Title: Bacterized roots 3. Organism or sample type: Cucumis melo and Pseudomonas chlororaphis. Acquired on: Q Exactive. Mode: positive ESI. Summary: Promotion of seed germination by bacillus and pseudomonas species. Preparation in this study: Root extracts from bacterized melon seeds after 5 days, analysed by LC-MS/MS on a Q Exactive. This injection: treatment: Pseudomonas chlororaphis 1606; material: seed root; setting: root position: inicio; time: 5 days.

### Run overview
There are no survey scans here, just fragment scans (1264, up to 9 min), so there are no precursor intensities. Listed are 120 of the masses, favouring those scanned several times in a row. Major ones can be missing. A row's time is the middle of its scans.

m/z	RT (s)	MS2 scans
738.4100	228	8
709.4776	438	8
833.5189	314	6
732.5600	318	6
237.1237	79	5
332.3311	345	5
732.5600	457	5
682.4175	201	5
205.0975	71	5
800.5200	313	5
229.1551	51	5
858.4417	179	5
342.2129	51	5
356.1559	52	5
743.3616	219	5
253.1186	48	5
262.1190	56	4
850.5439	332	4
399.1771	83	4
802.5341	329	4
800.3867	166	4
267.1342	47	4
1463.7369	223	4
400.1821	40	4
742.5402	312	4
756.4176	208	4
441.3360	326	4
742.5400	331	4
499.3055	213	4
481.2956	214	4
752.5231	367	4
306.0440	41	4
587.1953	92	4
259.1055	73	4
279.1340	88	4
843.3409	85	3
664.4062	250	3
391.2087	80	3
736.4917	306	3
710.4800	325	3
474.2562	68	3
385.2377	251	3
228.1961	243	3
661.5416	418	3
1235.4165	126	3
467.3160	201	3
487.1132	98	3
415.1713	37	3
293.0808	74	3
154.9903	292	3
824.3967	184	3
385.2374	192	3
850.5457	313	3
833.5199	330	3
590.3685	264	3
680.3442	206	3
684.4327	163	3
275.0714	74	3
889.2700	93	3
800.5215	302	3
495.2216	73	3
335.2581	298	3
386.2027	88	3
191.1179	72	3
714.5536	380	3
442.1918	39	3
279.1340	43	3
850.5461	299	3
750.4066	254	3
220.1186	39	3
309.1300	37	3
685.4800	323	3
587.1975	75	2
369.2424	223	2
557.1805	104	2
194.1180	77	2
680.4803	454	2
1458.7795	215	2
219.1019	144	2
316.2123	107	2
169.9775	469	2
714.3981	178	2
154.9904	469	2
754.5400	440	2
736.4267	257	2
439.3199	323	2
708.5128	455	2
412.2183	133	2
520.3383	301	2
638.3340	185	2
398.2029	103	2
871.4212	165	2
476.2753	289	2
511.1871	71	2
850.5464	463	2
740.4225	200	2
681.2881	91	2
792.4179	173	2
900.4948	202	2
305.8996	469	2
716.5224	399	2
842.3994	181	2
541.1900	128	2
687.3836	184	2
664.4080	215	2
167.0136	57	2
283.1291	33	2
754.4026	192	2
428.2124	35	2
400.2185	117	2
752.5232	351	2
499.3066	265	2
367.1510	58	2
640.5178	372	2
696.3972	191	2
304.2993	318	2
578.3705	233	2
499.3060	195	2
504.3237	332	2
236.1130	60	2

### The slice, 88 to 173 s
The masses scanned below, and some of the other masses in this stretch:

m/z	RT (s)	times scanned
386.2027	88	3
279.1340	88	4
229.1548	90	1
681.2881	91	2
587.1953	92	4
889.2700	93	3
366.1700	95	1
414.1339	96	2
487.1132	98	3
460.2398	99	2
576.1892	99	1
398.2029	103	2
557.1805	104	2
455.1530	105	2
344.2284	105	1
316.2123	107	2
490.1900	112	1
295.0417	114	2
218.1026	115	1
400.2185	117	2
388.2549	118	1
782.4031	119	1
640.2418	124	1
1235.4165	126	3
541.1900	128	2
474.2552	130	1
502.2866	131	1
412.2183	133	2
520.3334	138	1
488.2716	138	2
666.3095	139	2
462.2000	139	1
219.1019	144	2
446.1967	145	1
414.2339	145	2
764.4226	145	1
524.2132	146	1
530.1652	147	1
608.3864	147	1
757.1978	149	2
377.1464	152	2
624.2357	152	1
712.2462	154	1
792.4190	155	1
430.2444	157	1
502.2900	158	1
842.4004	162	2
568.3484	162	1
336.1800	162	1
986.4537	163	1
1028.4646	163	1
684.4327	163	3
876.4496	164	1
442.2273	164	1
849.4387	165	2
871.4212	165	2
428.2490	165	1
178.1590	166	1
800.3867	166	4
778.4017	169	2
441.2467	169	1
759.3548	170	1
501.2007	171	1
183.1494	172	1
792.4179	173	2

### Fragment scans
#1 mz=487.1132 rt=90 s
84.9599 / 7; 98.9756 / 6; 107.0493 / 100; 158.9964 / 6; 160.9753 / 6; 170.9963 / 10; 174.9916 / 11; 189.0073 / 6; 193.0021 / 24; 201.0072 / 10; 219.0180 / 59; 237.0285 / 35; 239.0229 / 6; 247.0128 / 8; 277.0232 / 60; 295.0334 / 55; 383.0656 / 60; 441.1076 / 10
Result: Mass differences fit CH2O2 to 441.1076. Low-mass fragments fit 107.0493 C7H7O+. Tentative formulas, best first: C18H23N4O10S+ 0.42.

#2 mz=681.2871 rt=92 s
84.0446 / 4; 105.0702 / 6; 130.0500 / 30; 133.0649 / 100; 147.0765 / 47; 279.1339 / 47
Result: Low-mass fragments fit 147.0765 C5H11N2O3+, 130.0500 C5H8NO3+, 105.0702 C8H9+. Tentative formulas, best first: C32H45N2O14+ 0.48.

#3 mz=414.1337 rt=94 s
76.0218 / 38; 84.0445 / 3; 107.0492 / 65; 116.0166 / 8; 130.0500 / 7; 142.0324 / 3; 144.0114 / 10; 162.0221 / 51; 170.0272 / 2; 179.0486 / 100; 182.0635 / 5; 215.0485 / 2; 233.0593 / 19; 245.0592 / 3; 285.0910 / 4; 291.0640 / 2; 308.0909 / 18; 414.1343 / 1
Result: [M+H]+ of C17H23N3O7S; a weak lead is S-(4-Hydroxybenzyl)glutathione, NC(CCC(=O)NC(CSCc1ccc(O)cc1)C(=O)NCC(=O)O)C(=O)O or something close to it. Likely class: Carboxylic acids and derivatives.
Fragment ions:
- m/z 76.0218 C2H6NS+
- m/z 107.0492 C7H7O+
- m/z 116.0166 C4H6NOS+
- m/z 130.0500 C5H8NO3+
- m/z 144.0114 C5H6NO2S+
- m/z 162.0221 C5H8NO3S+
- m/z 182.0635 C9H12NOS+
- m/z 285.0910 C12H17N2O4S+
- m/z 308.0909 C10H18N3O6S+
- m/z 414.1343 C17H24N3O7S+ precursor
Candidates for C17H23N3O7S [M+H]+, with the chance of each:
- 0.17 S-(4-Hydroxybenzyl)glutathione, NC(CCC(=O)NC(CSCc1ccc(O)cc1)C(=O)NCC(=O)O)C(=O)O
- 0.03 NC(CCC(=O)NC(CSCc1ccccc1O)C(=O)NCC(=O)O)C(=O)O
- 0.80 not listed

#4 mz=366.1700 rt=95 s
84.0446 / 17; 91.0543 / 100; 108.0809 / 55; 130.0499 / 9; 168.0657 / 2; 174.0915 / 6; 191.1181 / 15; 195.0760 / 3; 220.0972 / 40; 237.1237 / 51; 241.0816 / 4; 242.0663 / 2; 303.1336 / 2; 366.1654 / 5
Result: Low-mass fragments fit 130.0499 C5H8NO3+, 108.0809 C7H10N+, 91.0543 C7H7+, 84.0446 C4H6NO+. Often a marker: 91.0543 (benzyl or tropylium), 84.0446 (glutamate or glutamine fragment); isomers are possible. Tentative formulas, best first: C14H28N3O6S+ 0.25.

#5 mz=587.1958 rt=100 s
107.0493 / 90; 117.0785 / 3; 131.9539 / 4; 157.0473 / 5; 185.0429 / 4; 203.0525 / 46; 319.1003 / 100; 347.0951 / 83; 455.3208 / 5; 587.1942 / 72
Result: Likely formula C24H36O15 ([M+Na]+, ion C24H36NaO15+). Likely class: Organooxygen compounds. A better scan would help confirm this.
Fragment ions:
- m/z 107.0493 C7H7O+
- m/z 157.0473 C5H10NaO4+
- m/z 185.0429 C6H10NaO5+
- m/z 203.0525 C6H12NaO6+
- m/z 319.1003 C11H20NaO9+
- m/z 347.0951 C12H20NaO10+
- m/z 587.1942 C24H36NaO15+ precursor

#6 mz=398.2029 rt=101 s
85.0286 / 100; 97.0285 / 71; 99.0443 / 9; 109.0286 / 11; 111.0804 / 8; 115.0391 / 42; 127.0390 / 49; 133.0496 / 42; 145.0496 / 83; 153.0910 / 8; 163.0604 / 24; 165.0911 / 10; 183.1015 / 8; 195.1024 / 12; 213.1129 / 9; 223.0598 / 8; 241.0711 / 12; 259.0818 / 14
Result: [M+NH4]+ of C16H28O10; a weak lead is C=C(C)CCOC1OC(COC2OCC(O)C(O)C2O)C(O)C(O)C1O or something close to it. Likely class: Fatty Acyls.
Fragment ions:
- m/z 85.0286 C4H5O2+
- m/z 97.0285 C5H5O2+
- m/z 99.0443 C5H7O2+
- m/z 109.0286 C6H5O2+
- m/z 111.0804 C7H11O+
- m/z 115.0391 C5H7O3+
- m/z 127.0390 C6H7O3+
- m/z 133.0496 C5H9O4+
- m/z 145.0496 C6H9O4+
- m/z 153.0910 C9H13O2+
- m/z 163.0604 C6H11O5+
- m/z 165.0911 C10H13O2+
- m/z 183.1015 C10H15O3+
- m/z 195.1024 C11H15O3+
- m/z 213.1129 C11H17O4+
Candidates for C16H28O10 [M+NH4]+, with the chance of each:
- 0.08 C=C(C)CCOC1OC(COC2OCC(O)C(O)C2O)C(O)C(O)C1O
- 0.05 C=C(C)CCOC1OC(COC2OC(CO)C(O)C2O)C(O)C(O)C1O
- 0.05 CCC=CCOC1OC(COC2OCC(O)C(O)C2O)C(O)C(O)C1O
- 0.82 not listed

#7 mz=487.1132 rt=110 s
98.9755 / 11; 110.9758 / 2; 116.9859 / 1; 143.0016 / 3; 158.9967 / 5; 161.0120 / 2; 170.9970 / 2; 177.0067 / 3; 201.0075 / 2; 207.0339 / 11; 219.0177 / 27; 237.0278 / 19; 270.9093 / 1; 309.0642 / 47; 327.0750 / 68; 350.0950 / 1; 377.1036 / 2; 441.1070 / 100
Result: Likely metal adduct ion.

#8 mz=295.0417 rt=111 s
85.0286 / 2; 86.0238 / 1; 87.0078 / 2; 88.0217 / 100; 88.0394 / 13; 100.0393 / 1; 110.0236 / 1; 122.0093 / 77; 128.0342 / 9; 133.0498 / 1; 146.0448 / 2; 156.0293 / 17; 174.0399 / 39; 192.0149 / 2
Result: Tentative composition C9H15N2O5S2+. This ion alone may not settle the call.
Fragment ions:
- m/z 88.0217 C3H6NS+
- m/z 88.0394 C3H6NO2+
- m/z 128.0342 C5H6NO3+
- m/z 156.0293 C6H6NO4+

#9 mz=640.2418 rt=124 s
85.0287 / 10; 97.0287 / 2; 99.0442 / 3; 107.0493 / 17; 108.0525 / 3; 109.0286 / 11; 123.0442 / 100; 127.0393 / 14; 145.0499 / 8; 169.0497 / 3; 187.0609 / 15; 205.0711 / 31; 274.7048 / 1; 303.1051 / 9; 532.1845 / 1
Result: Low-mass fragments fit 127.0393 C6H7O3+, 123.0442 C7H7O2+, 109.0286 C6H5O2+, 107.0493 C7H7O+, 85.0287 C4H5O2+.

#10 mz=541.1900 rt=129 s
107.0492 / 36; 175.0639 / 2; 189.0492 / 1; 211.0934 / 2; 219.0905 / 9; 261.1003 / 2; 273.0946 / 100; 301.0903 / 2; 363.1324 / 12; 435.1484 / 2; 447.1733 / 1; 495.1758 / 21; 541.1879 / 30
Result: Likely formula C23H34O13 ([M+Na]+, ion C23H34NaO13+). Likely class: Organooxygen compounds. A better scan would help confirm this.
Fragment ions:
- m/z 107.0492 C7H7O+
- m/z 273.0946 C10H18NaO7+
- m/z 541.1879 C23H34NaO13+ precursor

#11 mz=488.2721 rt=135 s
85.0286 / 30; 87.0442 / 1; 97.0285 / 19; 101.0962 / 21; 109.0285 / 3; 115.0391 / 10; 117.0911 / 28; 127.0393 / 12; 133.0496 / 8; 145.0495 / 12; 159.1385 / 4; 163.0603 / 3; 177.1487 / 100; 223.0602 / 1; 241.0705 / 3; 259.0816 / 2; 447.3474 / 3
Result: Tentative composition C20H42NO12+.
Fragment ions:
- m/z 85.0286 C4H5O2+
- m/z 97.0285 C5H5O2+
- m/z 101.0962 C6H13O+
- m/z 115.0391 C5H7O3+
- m/z 117.0911 C6H13O2+
- m/z 127.0393 C6H7O3+
- m/z 133.0496 C5H9O4+
- m/z 145.0495 C6H9O4+
- m/z 159.1385 C9H19O2+
- m/z 177.1487 C9H21O3+

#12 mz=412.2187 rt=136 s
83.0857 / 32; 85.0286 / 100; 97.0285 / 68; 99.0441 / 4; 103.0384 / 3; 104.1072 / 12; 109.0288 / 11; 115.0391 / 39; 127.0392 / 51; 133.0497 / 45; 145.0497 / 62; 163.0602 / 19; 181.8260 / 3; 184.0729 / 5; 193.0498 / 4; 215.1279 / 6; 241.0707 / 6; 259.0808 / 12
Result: Likely 3-Hexenylvicianoside, CCC=CCCOC1OC(COC2OCC(O)C(O)C2O)C(O)C(O)C1O or a close isomer (C17H30O10, [M+NH4]+). Likely class: Fatty Acyls.
Fragment ions:
- m/z 83.0857 C6H11+
- m/z 85.0286 C4H5O2+
- m/z 97.0285 C5H5O2+
- m/z 99.0441 C5H7O2+
- m/z 109.0288 C6H5O2+
- m/z 115.0391 C5H7O3+
- m/z 127.0392 C6H7O3+
- m/z 133.0497 C5H9O4+
- m/z 145.0497 C6H9O4+
- m/z 163.0602 C6H11O5+
- m/z 215.1279 C11H19O4+
Candidates for C17H30O10 [M+NH4]+, with the chance of each:
- 0.40 3-Hexenylvicianoside, CCC=CCCOC1OC(COC2OCC(O)C(O)C2O)C(O)C(O)C1O
- 0.09 CCC=CCCOC1OC(COC2OC(CO)C(O)C2O)C(O)C(O)C1O
- 0.04 CCC=CCCOC1OC(COC2OCC(O)(CO)C2O)C(O)C(O)C1O
- 0.47 not listed

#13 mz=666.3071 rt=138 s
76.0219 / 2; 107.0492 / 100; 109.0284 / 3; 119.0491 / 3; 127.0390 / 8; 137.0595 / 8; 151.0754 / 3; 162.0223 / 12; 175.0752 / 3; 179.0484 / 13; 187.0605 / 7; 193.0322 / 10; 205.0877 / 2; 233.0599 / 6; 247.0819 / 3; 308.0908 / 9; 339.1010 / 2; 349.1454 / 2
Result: Low-mass fragments fit 127.0390 C6H7O3+, 107.0492 C7H7O+. Tentative formulas, best first: C32H48N3O10S+ 0.11.

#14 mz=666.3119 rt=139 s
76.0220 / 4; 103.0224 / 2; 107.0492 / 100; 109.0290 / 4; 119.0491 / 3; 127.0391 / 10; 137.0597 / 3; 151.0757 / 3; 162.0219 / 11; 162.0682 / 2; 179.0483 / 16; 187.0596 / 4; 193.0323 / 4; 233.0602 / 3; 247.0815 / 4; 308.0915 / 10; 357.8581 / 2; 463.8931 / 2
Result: Low-mass fragments fit 127.0391 C6H7O3+, 107.0492 C7H7O+.

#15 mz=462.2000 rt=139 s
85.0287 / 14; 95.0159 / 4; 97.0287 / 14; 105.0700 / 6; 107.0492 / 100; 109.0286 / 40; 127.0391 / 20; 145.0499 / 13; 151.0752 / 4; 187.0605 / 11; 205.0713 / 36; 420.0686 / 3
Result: Low-mass fragments fit 145.0499 C6H9O4+, 127.0391 C6H7O3+, 109.0286 C6H5O2+, 107.0492 C7H7O+, 105.0700 C8H9+, 97.0287 C5H5O2+, 85.0287 C4H5O2+. Tentative formulas, best first: C19H33N3O8P+ 0.10.

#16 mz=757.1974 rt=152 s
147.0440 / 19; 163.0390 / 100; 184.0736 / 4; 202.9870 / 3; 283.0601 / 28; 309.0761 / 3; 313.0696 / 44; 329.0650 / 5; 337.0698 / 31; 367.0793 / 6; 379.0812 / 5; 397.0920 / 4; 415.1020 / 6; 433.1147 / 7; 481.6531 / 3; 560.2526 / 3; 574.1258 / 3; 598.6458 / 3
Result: [M+H]+ of C36H36O18; a weak lead is O=C(C=Cc1ccc(O)c(O)c1)OCC1OC(OC2C(c3c(O)cc4oc(-c5ccc(O)cc5)cc(=O)c4c3O)OC(CO)C(O)C2O)C(O)C(O)C1O or something close to it. Likely class: Flavonoids.
Fragment ions:
- m/z 147.0440 C9H7O2+
- m/z 163.0390 C9H7O3+
- m/z 283.0601 C16H11O5+
- m/z 313.0696 C17H13O6+
- m/z 329.0650 C17H13O7+
- m/z 337.0698 C19H13O6+
- m/z 379.0812 C21H15O7+
- m/z 397.0920 C21H17O8+
- m/z 415.1020 C21H19O9+
- m/z 433.1147 C21H21O10+
Candidates for C36H36O18 [M+H]+, with the chance of each:
- 0.23 O=C(C=Cc1ccc(O)c(O)c1)OCC1OC(OC2C(c3c(O)cc4oc(-c5ccc(O)cc5)cc(=O)c4c3O)OC(CO)C(O)C2O)C(O)C(O)C1O
- 0.08 Isovitexin 7-O-(6'''-caffeoyl)-glucopyranoside, O=C(C=Cc1ccc(O)c(O)c1)OCC1OC(Oc2cc3oc(-c4ccc(O)cc4)cc(=O)c3c(O)c2C2OC(CO)C(O)C(O)C2O)C(O)C(O)C1O
- 0.69 not listed

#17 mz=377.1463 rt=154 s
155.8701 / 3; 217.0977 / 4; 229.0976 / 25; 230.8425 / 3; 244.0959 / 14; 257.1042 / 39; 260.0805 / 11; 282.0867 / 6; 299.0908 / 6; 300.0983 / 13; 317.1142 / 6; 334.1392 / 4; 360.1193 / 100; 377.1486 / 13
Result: [M+H]+ of C17H20N4O6, probably Riboflavin, Cc1cc2nc3c(=O)[nH]c(=O)nc-3n(CC(O)C(O)C(O)CO)c2cc1C. Likely class: Pteridines and derivatives.
Fragment ions:
- m/z 217.0977 C12H13N2O2+
- m/z 229.0976 C13H13N2O2+
- m/z 257.1042 C13H13N4O2+ (*Cn1c2nc(=O)[nH]c(=O)c-2nc2cc(C)c(C)cc21)
- m/z 260.0805 C13H12N2O4+•
- m/z 282.0867 C15H12N3O3+
- m/z 300.0983 C15H14N3O4+
- m/z 317.1142 C16H17N2O5+
- m/z 360.1193 C17H18N3O6+
- m/z 377.1486 C17H21N4O6+ precursor
Candidates for C17H20N4O6 [M+H]+, with the chance of each:
- 0.83 Riboflavin, Cc1cc2nc3c(=O)[nH]c(=O)nc-3n(CC(O)C(O)C(O)CO)c2cc1C
- 0.17 not listed

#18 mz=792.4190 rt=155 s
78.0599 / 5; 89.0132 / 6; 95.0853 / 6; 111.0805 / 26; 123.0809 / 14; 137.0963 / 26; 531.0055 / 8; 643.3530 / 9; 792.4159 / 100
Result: Low-mass fragments fit 137.0963 C9H13O+, 123.0809 C8H11O+, 111.0805 C7H11O+, 95.0853 C7H11+.

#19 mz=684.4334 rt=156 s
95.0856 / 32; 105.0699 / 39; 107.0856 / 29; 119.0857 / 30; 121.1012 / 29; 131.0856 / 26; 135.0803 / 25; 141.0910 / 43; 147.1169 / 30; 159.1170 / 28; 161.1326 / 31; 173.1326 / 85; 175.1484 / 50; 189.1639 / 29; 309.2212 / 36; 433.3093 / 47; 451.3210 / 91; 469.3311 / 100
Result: Likely formula C36H58O11 ([M+NH4]+, ion C36H62NO11+).
Fragment ions:
- m/z 95.0856 C7H11+
- m/z 105.0699 C8H9+
- m/z 107.0856 C8H11+
- m/z 119.0857 C9H11+
- m/z 121.1012 C9H13+
- m/z 131.0856 C10H11+
- m/z 135.0803 C9H11O+
- m/z 141.0910 C8H13O2+
- m/z 147.1169 C11H15+
- m/z 159.1170 C12H15+
- m/z 161.1326 C12H17+
- m/z 173.1326 C13H17+
- m/z 175.1484 C13H19+
- m/z 189.1639 C14H21+
- m/z 309.2212 C22H29O+

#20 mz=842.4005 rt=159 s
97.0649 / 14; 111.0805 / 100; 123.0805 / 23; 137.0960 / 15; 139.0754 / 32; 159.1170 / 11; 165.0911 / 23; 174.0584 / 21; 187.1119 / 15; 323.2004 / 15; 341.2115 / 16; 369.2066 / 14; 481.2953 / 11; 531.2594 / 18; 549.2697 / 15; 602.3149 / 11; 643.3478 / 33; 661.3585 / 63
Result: Low-mass fragments fit 159.1170 C12H15+, 137.0960 C9H13O+, 123.0805 C8H11O+, 111.0805 C7H11O+, 97.0649 C6H9O+.

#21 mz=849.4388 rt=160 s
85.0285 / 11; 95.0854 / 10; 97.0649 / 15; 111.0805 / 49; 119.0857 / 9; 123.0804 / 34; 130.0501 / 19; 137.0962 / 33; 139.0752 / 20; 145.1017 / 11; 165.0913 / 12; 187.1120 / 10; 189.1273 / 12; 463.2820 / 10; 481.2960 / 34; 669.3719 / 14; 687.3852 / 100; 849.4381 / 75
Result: Mass differences fit C6H10O5 to 687.3852. Low-mass fragments fit 145.1017 C11H13+, 137.0962 C9H13O+, 130.0501 C5H8NO3+, 123.0804 C8H11O+, 119.0857 C9H11+, 111.0805 C7H11O+, 97.0649 C6H9O+, 95.0854 C7H11+, 85.0285 C4H5O2+.

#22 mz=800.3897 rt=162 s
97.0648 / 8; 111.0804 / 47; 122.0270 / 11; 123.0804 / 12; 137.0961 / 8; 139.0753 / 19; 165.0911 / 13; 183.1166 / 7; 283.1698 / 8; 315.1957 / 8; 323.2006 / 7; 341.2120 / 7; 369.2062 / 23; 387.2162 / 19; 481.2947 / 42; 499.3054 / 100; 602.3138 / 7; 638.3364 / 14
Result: Likely formula C39H61NO14S ([M+H]+, ion C39H62NO14S+). Likely class: Steroids and steroid derivatives.
Fragment ions:
- m/z 97.0648 C6H9O+
- m/z 111.0804 C7H11O+
- m/z 122.0270 C3H8NO2S+
- m/z 123.0804 C8H11O+
- m/z 137.0961 C9H13O+
- m/z 139.0753 C8H11O2+
- m/z 165.0911 C10H13O2+
- m/z 183.1166 C14H15+
- m/z 283.1698 C19H23O2+
- m/z 315.1957 C20H27O3+
- m/z 323.2006 C22H27O2+
- m/z 341.2120 C22H29O3+
- m/z 369.2062 C23H29O4+
- m/z 387.2162 C23H31O5+
- m/z 481.2947 C30H41O5+
- m/z 499.3054 C30H43O6+
- m/z 638.3364 C33H52NO9S+
Candidates for C39H61NO14S [M+H]+, with the chance of each:
- 0.14 CC1(C)C(=O)C(OC2OC(CO)C(O)C(O)C2O)CC2C1=CCC1C2(C)C(=O)CC2(C)C(C(C)(O)C(=O)CC(SCC(N)C(=O)O)C(C)(C)O)C(O)CC12C (in silico)
- 0.86 not listed

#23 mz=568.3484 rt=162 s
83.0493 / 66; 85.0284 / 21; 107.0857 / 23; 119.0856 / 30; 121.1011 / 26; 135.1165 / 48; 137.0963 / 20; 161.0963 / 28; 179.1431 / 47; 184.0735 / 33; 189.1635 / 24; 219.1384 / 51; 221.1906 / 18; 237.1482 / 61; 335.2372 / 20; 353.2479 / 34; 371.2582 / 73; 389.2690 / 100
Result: Tentative formulas, best first: C30H50NO9+ 0.80. If C30H50NO9+: assigned product ions: 389.2690 C24H37O4+, 371.2582 C24H35O3+, 237.1482 C14H21O3+, 221.1906 C15H25O+, 219.1384 C14H19O2+, 189.1635 C14H21+, 179.1431 C12H19O+, 161.0963 C11H13O+, 137.0963 C9H13O+, 135.1165 C10H15+, 121.1011 C9H13+, 119.0856 C9H11+, 107.0857 C8H11+, 85.0284 C4H5O2+, 83.0493 C5H7O+.

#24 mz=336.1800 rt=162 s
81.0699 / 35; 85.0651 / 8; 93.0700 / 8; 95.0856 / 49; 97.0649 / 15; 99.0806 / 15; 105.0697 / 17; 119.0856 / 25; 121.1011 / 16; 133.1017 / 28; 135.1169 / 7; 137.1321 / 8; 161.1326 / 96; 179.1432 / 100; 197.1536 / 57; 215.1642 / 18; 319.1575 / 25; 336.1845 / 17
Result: Low-mass fragments fit 161.1326 C12H17+, 137.1321 C10H17+, 135.1169 C10H15+, 133.1017 C10H13+, 121.1011 C9H13+, 119.0856 C9H11+, 105.0697 C8H9+, 99.0806 C6H11O+, 97.0649 C6H9O+, 95.0856 C7H11+, 93.0700 C7H9+, 85.0651 C5H9O+, 81.0699 C6H9+. Tentative formulas, best first: C18H26NO5+ 0.41.

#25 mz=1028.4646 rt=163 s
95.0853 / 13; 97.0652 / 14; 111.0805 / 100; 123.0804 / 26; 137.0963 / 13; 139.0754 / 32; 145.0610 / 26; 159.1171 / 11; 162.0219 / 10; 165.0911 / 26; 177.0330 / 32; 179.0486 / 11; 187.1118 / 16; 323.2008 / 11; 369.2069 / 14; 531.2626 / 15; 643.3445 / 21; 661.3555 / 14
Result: Low-mass fragments fit 159.1171 C12H15+, 145.0610 C5H9N2O3+, 137.0963 C9H13O+, 123.0804 C8H11O+, 111.0805 C7H11O+, 97.0652 C6H9O+, 95.0853 C7H11+.

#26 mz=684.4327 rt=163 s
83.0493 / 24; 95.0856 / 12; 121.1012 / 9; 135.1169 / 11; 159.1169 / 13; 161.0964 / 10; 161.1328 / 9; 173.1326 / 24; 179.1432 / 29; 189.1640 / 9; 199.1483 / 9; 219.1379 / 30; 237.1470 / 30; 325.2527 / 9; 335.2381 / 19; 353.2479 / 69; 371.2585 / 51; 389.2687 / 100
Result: Likely formula C36H58O11 ([M+NH4]+, ion C36H62NO11+).
Fragment ions:
- m/z 83.0493 C5H7O+
- m/z 95.0856 C7H11+
- m/z 121.1012 C9H13+
- m/z 135.1169 C10H15+
- m/z 159.1169 C12H15+
- m/z 161.0964 C11H13O+
- m/z 161.1328 C12H17+
- m/z 173.1326 C13H17+
- m/z 179.1432 C12H19O+
- m/z 189.1640 C14H21+
- m/z 199.1483 C15H19+
- m/z 219.1379 C14H19O2+
- m/z 325.2527 C23H33O+
- m/z 335.2381 C24H31O+
- m/z 353.2479 C24H33O2+
- m/z 371.2585 C24H35O3+
- m/z 389.2687 C24H37O4+

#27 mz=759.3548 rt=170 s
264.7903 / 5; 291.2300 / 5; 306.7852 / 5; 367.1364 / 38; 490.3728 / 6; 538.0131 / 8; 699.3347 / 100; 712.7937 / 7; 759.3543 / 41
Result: Tentative composition C38H56NaO14+. A better scan would help confirm this.
Fragment ions:
- m/z 291.2300 C17H32NaO2+
- m/z 367.1364 C16H24NaO8+
- m/z 699.3347 C36H52NaO12+
- m/z 759.3543 C38H56NaO14+ precursor

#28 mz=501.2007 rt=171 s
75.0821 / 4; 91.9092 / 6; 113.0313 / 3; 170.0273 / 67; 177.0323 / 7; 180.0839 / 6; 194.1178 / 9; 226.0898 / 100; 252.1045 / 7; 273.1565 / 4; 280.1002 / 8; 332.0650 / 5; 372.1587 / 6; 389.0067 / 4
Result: Likely formula C21H32N4O8S ([M+H]+, ion C21H33N4O8S+). Likely class: Carboxylic acids and derivatives.
Fragment ions:
- m/z 170.0273 C7H8NO2S+
- m/z 180.0839 C10H14NS+
- m/z 194.1178 C11H16NO2+
- m/z 226.0898 C11H16NO2S+
- m/z 252.1045 C13H18NO2S+
- m/z 273.1565 C11H21N4O4+
- m/z 280.1002 C14H18NO3S+
- m/z 372.1587 C16H26N3O5S+

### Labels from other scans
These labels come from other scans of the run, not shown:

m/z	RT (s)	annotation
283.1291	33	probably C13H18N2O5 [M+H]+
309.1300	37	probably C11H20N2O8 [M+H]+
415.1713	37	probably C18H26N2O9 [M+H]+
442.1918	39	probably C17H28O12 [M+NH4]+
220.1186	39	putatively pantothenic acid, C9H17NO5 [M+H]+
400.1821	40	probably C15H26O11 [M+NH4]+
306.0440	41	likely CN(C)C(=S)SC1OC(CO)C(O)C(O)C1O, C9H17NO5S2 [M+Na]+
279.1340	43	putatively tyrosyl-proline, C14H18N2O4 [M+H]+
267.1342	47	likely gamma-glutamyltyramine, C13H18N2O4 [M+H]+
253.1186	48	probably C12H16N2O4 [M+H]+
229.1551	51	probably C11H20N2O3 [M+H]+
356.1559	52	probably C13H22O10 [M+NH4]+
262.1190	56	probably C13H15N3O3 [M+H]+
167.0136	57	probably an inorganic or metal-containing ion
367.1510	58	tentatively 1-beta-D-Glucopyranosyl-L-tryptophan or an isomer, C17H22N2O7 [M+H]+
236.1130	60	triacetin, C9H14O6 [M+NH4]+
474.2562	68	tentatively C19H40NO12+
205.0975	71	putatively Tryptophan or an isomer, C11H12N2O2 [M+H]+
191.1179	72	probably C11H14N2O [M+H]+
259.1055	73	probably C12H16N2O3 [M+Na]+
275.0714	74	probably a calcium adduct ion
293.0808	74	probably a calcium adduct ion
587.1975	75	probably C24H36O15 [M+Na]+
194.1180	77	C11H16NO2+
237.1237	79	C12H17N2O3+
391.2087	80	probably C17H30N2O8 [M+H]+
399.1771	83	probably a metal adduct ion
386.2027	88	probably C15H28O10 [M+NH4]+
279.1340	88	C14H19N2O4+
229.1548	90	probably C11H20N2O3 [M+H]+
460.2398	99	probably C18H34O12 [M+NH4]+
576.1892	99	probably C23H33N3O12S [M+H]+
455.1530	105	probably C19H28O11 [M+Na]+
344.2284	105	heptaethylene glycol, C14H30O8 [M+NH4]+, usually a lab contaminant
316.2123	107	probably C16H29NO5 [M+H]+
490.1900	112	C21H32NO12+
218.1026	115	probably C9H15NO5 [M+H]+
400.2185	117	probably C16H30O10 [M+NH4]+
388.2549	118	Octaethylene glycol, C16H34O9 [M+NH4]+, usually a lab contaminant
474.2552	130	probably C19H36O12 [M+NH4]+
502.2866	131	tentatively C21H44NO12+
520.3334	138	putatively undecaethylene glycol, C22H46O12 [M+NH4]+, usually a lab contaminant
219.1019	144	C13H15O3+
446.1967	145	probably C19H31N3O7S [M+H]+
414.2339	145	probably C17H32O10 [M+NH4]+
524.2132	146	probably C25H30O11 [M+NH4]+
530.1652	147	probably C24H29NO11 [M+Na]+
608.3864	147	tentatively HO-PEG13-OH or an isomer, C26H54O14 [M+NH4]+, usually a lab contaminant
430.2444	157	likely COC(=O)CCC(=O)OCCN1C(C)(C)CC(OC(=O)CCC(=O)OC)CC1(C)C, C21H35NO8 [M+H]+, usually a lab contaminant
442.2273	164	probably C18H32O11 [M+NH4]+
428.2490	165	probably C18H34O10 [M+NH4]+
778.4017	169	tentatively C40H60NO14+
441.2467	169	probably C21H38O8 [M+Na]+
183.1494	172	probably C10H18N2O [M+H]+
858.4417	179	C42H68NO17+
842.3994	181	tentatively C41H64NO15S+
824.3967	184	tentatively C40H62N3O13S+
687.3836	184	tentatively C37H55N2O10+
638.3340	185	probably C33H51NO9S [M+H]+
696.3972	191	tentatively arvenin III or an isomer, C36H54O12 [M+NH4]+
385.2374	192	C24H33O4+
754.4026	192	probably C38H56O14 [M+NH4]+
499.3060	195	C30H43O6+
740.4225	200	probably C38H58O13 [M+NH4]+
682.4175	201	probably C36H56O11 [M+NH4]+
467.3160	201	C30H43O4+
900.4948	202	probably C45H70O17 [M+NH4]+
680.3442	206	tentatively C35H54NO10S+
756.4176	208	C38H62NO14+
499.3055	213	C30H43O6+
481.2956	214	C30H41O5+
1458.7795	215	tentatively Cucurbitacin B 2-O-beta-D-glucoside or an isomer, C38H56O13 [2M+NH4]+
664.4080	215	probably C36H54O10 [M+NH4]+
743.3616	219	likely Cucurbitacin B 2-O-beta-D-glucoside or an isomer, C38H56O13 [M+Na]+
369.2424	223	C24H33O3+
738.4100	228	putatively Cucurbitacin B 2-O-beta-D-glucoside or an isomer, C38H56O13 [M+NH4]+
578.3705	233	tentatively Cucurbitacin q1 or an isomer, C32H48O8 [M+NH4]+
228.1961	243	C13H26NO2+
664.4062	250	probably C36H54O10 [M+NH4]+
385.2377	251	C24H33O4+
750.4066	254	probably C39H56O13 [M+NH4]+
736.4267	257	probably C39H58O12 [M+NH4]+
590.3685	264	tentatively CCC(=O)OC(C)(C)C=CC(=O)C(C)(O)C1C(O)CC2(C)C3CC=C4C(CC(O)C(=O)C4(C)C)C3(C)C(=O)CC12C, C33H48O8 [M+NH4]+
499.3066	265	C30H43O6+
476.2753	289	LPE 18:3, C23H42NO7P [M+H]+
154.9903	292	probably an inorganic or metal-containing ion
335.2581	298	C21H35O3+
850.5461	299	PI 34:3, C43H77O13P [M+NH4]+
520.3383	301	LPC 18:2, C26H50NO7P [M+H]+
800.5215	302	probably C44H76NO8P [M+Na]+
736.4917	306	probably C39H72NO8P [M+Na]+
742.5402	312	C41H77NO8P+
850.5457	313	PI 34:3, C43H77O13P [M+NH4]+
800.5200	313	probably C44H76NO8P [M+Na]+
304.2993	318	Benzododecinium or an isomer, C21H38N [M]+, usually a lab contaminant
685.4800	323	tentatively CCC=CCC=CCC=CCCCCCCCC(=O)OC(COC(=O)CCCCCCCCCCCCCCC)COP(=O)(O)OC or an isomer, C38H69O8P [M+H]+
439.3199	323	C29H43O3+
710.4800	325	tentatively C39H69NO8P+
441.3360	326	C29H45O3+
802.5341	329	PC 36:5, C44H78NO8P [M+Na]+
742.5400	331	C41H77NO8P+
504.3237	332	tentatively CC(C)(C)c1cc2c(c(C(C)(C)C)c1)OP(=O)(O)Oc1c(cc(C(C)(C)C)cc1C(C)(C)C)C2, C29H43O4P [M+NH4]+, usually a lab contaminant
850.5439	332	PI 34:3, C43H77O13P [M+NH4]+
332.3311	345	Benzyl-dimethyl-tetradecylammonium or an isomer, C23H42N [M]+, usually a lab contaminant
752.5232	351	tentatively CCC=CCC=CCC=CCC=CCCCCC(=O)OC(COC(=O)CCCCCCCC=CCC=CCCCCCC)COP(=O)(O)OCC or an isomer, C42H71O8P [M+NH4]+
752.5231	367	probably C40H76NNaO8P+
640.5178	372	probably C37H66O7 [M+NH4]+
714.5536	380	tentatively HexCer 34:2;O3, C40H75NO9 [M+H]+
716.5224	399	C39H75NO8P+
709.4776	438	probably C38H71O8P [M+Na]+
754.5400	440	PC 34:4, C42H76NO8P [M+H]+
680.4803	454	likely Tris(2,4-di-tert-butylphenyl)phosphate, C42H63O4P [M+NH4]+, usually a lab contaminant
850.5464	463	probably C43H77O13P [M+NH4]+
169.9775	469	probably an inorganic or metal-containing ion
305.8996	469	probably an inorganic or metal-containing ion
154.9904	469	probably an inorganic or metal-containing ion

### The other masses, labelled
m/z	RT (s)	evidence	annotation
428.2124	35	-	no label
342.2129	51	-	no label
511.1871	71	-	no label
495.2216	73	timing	probably [2M+Na]+ of the molecule that gives 259.1055 (C12H16N2O3)
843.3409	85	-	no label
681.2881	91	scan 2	no label
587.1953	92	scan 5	probably C24H36O15 [M+Na]+
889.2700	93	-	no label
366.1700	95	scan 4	no label
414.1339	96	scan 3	tentatively S-(4-Hydroxybenzyl)glutathione or an isomer, C17H23N3O7S [M+H]+
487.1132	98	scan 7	probably a metal adduct ion
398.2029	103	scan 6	tentatively C=C(C)CCOC1OC(COC2OCC(O)C(O)C2O)C(O)C(O)C1O or an isomer, C16H28O10 [M+NH4]+
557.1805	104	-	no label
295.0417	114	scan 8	tentatively C9H15N2O5S2+
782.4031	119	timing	probably [2M+NH4]+ of the molecule that gives 400.2185 (C16H30O10)
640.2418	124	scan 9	no label
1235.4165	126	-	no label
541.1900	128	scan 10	probably C23H34O13 [M+Na]+
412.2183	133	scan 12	likely 3-Hexenylvicianoside or an isomer, C17H30O10 [M+NH4]+
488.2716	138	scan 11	tentatively C20H42NO12+
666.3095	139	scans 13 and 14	no label
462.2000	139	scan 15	no label
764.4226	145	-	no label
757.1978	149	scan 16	tentatively O=C(C=Cc1ccc(O)c(O)c1)OCC1OC(OC2C(c3c(O)cc4oc(-c5ccc(O)cc5)cc(=O)c4c3O)OC(CO)C(O)C2O)C(O)C(O)C1O or an isomer, C36H36O18 [M+H]+
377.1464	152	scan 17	likely Riboflavin, C17H20N4O6 [M+H]+
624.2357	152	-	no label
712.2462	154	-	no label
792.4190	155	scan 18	no label
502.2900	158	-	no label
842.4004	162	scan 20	no label
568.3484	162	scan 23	no label
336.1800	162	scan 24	no label
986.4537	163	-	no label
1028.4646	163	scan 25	no label
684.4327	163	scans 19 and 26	probably C36H58O11 [M+NH4]+
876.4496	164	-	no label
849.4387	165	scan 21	no label
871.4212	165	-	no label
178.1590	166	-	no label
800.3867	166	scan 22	probably C39H61NO14S [M+H]+
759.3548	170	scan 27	tentatively C38H56NaO14+
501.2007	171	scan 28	probably C21H32N4O8S [M+H]+
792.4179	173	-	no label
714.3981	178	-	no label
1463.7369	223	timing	probably [2M+Na]+ of the molecule that gives 738.4100 (putatively Cucurbitacin B 2-O-beta-D-glucoside or an isomer)
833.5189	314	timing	probably [M+H]+ of the molecule that gives 850.5457 (PI 34:3)
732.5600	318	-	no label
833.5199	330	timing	probably [M+H]+ of the molecule that gives 850.5439 (PI 34:3)
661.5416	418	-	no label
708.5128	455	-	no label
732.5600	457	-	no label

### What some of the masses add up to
- At 73 s, 2 masses probably come from one molecule, C12H16N2O3: 259.1055 [M+Na]+ and 495.2216 [2M+Na]+.
- At 117 s, 2 masses probably come from one molecule, C16H30O10: 400.2185 [M+NH4]+ and 782.4031 [2M+NH4]+.
- At 228 s, 2 masses probably come from one molecule, putatively Cucurbitacin B 2-O-beta-D-glucoside or an isomer (C38H56O13): 738.4100 [M+NH4]+ and 1463.7369 [2M+Na]+.
- At 313 s, 2 masses probably come from one molecule, PI 34:3 (C43H77O13P): 850.5457 [M+NH4]+ and 833.5189 [M+H]+.
- At 332 s, 2 masses probably come from one molecule, PI 34:3 (C43H77O13P): 850.5439 [M+NH4]+ and 833.5199 [M+H]+.